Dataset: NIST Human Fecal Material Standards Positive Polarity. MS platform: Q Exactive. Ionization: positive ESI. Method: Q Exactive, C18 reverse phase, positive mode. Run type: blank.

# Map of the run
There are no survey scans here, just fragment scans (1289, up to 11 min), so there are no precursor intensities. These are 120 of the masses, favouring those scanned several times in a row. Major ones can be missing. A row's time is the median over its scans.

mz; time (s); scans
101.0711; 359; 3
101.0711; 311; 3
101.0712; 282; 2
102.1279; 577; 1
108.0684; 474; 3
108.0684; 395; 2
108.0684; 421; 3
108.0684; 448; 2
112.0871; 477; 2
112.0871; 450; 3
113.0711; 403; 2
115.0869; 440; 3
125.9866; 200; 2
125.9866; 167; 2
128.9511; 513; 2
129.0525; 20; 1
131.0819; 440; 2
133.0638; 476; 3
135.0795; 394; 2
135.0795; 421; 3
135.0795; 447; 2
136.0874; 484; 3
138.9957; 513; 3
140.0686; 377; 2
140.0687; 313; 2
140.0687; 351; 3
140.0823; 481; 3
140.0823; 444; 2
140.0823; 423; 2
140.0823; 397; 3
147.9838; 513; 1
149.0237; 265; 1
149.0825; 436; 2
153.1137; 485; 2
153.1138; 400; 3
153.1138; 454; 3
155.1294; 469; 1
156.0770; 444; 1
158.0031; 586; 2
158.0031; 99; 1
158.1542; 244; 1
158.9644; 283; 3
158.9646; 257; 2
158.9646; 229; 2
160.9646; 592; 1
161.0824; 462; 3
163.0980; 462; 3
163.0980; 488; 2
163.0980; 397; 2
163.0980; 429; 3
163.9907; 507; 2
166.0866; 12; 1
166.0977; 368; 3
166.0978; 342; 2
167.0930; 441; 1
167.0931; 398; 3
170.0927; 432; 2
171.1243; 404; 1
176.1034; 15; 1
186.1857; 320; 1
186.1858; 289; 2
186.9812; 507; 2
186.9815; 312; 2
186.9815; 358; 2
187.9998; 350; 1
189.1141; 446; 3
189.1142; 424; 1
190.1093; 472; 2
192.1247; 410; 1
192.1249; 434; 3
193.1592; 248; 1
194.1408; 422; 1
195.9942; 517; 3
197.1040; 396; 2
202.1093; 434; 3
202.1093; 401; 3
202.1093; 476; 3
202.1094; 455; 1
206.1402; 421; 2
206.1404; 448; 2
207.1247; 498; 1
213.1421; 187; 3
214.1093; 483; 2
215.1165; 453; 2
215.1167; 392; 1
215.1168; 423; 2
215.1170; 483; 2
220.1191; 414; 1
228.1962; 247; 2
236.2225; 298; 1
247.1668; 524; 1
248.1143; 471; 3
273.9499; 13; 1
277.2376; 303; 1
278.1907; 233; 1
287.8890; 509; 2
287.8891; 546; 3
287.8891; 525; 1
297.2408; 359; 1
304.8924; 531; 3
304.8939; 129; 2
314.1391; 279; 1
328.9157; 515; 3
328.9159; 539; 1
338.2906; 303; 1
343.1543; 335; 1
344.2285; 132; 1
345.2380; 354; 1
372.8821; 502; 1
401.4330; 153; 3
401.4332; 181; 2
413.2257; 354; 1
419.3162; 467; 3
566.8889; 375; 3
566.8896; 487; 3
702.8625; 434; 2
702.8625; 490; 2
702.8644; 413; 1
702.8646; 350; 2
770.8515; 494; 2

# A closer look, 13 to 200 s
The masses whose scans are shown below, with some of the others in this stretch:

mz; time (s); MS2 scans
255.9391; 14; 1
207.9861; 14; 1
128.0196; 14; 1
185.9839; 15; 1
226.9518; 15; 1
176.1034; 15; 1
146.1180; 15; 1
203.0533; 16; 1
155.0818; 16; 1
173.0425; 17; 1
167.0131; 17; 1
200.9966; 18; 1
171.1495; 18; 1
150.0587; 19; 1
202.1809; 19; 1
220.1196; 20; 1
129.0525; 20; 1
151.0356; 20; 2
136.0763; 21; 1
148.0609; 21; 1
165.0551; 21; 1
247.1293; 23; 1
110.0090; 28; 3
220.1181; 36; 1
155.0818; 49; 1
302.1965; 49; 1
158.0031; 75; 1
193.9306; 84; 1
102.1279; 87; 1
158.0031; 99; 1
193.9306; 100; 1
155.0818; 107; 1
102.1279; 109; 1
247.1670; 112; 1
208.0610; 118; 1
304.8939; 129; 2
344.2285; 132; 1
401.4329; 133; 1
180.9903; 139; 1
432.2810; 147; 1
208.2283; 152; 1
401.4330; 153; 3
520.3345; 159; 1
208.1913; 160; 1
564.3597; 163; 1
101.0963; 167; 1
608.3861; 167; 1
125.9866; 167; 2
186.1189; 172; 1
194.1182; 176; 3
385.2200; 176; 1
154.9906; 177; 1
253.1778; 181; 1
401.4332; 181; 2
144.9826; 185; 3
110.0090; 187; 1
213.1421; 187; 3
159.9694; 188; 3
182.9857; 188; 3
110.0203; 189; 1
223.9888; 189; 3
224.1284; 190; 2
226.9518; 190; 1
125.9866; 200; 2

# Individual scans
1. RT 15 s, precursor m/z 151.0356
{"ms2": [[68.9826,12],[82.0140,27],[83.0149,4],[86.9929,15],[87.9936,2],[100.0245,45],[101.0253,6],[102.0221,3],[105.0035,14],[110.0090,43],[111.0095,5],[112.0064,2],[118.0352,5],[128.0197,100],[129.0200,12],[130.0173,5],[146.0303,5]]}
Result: Probably not a sample metabolite as such: magnesium adduct ion, MgC5H7N2O2+.

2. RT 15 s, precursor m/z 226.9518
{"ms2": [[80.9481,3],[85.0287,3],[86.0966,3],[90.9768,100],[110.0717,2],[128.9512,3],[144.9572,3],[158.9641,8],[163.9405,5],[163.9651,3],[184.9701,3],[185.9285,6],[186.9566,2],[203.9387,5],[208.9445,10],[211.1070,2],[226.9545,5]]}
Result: Reads as salt cluster ion. A better scan would help confirm this.

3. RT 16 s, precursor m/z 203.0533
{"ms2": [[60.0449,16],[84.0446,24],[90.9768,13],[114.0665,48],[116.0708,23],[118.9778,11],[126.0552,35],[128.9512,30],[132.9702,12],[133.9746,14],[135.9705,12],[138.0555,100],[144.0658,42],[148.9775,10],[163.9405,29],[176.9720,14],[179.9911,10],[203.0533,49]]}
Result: Tentative composition C6H12NaO6+. A better scan would help confirm this. Much of the strong signal is not assigned to this ion.

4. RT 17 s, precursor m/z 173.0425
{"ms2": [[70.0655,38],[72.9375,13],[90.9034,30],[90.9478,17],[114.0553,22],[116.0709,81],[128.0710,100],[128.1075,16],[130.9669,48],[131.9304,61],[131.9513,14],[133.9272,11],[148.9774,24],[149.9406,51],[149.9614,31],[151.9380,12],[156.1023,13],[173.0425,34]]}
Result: Formula: undetermined. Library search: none.

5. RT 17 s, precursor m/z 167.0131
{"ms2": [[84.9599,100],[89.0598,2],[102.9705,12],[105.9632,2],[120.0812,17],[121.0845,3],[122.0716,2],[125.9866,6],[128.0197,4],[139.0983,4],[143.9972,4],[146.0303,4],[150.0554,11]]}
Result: Probably not a sample metabolite as such: calcium adduct ion, CaC5H7N2O2+.

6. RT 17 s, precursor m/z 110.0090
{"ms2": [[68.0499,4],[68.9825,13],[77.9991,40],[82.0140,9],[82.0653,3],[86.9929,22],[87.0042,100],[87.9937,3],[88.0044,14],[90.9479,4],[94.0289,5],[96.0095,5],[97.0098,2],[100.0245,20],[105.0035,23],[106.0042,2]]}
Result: Probably not a sample metabolite as such: magnesium adduct ion, MgC3H4NO2+.

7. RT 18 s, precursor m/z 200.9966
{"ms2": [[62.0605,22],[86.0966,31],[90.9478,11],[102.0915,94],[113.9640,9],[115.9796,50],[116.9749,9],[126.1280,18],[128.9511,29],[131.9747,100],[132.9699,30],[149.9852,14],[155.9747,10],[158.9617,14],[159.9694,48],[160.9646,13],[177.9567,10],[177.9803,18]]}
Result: Reads as inorganic or metal-containing ion.

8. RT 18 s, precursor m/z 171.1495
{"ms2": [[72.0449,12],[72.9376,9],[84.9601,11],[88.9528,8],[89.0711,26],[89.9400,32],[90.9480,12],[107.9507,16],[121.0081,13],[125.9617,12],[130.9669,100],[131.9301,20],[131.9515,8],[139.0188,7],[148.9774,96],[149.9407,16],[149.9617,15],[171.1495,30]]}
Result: Tentative composition C9H19N2O+. Much of the strong signal is not assigned to this ion.

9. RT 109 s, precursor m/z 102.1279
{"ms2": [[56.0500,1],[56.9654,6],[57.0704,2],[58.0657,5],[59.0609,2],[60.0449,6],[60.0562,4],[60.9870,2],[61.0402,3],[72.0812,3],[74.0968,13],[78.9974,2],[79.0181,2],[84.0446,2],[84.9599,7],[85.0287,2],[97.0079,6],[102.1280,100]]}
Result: Ion C6H16N+, likely [M+H]+ of C6H15N; structure open.

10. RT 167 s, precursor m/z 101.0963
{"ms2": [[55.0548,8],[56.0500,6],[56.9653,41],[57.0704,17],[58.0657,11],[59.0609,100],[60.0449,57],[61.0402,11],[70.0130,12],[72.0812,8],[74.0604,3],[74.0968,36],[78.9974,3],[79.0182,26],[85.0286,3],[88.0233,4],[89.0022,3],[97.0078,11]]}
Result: Composition C6H13O+; not identified further. A better scan would help confirm this. Much of the strong signal is not assigned to this ion.

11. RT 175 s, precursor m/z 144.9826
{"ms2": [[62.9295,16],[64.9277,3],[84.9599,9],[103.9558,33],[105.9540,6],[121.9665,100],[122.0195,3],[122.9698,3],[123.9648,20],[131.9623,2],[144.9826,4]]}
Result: Reads as inorganic or metal-containing ion.

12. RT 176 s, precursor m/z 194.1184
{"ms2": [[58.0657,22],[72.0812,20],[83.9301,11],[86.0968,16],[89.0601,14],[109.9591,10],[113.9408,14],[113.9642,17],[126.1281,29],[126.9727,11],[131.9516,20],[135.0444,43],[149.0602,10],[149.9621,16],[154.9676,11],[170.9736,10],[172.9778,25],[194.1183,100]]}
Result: Ion C11H16NO2+, likely [M+H]+ of C11H15NO2; structure open.

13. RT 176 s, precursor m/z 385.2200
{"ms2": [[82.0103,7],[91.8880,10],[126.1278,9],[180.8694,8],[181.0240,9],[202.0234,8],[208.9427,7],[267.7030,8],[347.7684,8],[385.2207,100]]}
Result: Tentative composition C18H34NaO7+. Another ion of the same compound would help confirm this.

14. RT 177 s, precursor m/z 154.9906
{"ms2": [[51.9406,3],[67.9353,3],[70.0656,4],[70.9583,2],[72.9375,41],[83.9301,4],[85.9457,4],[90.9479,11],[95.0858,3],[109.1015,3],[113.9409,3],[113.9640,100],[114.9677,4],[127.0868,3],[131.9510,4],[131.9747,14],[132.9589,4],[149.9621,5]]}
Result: Reads as inorganic or metal-containing ion.

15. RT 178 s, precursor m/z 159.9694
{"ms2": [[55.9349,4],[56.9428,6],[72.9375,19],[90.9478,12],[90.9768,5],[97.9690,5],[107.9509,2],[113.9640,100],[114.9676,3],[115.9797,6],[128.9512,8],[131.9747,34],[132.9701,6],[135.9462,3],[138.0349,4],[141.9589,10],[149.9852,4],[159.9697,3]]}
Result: Reads as inorganic or metal-containing ion.

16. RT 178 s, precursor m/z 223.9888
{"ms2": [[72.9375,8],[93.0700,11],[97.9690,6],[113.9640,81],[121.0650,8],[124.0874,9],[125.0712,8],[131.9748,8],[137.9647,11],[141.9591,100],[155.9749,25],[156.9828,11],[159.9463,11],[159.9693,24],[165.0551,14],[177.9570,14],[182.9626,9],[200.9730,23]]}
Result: Reads as inorganic or metal-containing ion.

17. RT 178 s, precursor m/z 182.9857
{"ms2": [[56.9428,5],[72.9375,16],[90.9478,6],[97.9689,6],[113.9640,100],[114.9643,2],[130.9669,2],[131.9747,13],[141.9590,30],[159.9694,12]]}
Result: Reads as inorganic or metal-containing ion.

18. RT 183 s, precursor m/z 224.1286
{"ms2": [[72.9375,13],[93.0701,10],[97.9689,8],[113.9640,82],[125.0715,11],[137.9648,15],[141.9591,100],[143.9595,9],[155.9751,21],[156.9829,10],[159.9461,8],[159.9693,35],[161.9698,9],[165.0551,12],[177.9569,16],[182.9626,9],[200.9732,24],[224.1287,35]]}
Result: Tentative composition C12H18NO3+. This spectrum alone may not be enough to confirm it. Much of the strong signal is not assigned to this ion.

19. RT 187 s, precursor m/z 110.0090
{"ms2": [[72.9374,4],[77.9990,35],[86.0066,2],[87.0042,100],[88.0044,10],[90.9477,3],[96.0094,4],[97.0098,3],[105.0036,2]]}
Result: Probably not a sample metabolite as such: magnesium adduct ion, MgC3H4NO2+.

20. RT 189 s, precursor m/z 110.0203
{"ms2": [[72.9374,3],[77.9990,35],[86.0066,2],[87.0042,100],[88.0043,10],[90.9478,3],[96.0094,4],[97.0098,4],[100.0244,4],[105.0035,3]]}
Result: Reads as inorganic or metal-containing ion.

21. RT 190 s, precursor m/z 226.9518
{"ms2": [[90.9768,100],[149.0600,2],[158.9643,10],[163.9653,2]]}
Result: Reads as salt cluster ion.

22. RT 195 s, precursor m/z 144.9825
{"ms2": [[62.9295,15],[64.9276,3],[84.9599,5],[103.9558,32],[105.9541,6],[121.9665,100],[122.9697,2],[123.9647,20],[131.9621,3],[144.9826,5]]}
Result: Reads as inorganic or metal-containing ion.

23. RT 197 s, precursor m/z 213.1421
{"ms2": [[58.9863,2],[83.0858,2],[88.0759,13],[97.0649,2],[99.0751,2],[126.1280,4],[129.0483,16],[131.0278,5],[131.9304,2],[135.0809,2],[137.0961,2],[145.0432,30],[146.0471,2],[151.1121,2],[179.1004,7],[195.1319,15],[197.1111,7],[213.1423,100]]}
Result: Mass differences fit H2O to 195.1319. Low-mass fragments fit 126.1280 C8H16N+, 83.0858 C6H11+. Formula: undetermined. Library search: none.

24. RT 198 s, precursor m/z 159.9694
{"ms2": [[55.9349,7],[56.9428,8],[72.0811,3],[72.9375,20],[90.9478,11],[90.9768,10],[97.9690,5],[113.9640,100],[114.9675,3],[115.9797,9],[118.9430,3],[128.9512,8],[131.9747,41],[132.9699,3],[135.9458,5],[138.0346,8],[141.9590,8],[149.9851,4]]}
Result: Reads as inorganic or metal-containing ion.

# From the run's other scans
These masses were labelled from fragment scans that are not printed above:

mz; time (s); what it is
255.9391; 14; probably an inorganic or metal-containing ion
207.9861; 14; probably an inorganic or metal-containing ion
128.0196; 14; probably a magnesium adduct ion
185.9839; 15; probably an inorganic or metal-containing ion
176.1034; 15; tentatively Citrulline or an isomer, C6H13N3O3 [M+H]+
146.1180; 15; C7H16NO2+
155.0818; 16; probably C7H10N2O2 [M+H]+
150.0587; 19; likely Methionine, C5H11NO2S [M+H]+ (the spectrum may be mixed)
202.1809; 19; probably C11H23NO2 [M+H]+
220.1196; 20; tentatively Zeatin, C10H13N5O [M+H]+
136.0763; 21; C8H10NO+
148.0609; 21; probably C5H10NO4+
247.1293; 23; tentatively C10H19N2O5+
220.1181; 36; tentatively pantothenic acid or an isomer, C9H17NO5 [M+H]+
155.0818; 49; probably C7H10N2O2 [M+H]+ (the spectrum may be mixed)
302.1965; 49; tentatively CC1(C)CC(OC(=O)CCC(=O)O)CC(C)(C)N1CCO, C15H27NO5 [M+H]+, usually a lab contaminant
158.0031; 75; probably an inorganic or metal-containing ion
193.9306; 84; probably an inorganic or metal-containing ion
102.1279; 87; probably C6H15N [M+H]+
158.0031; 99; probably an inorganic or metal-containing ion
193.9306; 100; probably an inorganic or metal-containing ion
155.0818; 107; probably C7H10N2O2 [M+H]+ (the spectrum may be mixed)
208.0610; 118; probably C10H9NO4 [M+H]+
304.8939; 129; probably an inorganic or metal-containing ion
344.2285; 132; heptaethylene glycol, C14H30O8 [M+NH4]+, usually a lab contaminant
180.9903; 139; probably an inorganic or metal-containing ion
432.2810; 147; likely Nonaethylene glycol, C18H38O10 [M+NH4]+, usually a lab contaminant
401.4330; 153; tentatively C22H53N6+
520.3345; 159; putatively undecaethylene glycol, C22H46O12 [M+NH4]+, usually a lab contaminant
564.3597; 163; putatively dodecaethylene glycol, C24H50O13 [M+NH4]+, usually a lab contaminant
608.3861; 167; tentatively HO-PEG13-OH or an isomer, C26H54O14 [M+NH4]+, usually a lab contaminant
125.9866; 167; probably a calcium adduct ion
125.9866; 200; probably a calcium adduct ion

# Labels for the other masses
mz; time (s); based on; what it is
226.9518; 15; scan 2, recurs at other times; probably a salt cluster ion (perhaps background, or a peak's tail)
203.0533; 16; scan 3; tentatively C6H12NaO6+ (the spectrum may be mixed)
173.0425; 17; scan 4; no label
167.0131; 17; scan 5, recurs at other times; probably a calcium adduct ion (perhaps background, or a peak's tail)
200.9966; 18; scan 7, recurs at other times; probably an inorganic or metal-containing ion (perhaps background, or a peak's tail)
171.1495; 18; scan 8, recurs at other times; tentatively C9H19N2O+ (the spectrum may be mixed) (perhaps background, or a peak's tail)
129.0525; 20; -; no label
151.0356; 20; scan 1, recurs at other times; probably a magnesium adduct ion (perhaps background, or a peak's tail)
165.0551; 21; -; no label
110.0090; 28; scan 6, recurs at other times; probably a magnesium adduct ion (perhaps background, or a peak's tail)
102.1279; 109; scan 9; probably C6H15N [M+H]+
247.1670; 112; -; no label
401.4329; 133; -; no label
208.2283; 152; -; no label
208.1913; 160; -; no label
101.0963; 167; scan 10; probably C6H13O+ (the spectrum may be mixed)
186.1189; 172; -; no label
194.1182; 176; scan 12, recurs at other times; probably C11H15NO2 [M+H]+ (perhaps background, or a peak's tail)
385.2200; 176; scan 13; tentatively C18H34NaO7+
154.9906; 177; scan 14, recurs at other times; probably an inorganic or metal-containing ion (perhaps background, or a peak's tail)
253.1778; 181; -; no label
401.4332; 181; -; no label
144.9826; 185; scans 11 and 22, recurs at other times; probably an inorganic or metal-containing ion (perhaps background, or a peak's tail)
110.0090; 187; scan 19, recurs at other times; probably a magnesium adduct ion (perhaps background, or a peak's tail)
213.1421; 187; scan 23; no label
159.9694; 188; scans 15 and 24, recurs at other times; probably an inorganic or metal-containing ion (perhaps background, or a peak's tail)
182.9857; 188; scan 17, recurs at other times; probably an inorganic or metal-containing ion (perhaps background, or a peak's tail)
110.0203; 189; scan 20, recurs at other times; probably an inorganic or metal-containing ion (perhaps background, or a peak's tail)
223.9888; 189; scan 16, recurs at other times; probably an inorganic or metal-containing ion (perhaps background, or a peak's tail)
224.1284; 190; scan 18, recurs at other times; tentatively C12H18NO3+ (the spectrum may be mixed) (perhaps background, or a peak's tail)
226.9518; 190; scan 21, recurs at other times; probably a salt cluster ion (perhaps background, or a peak's tail)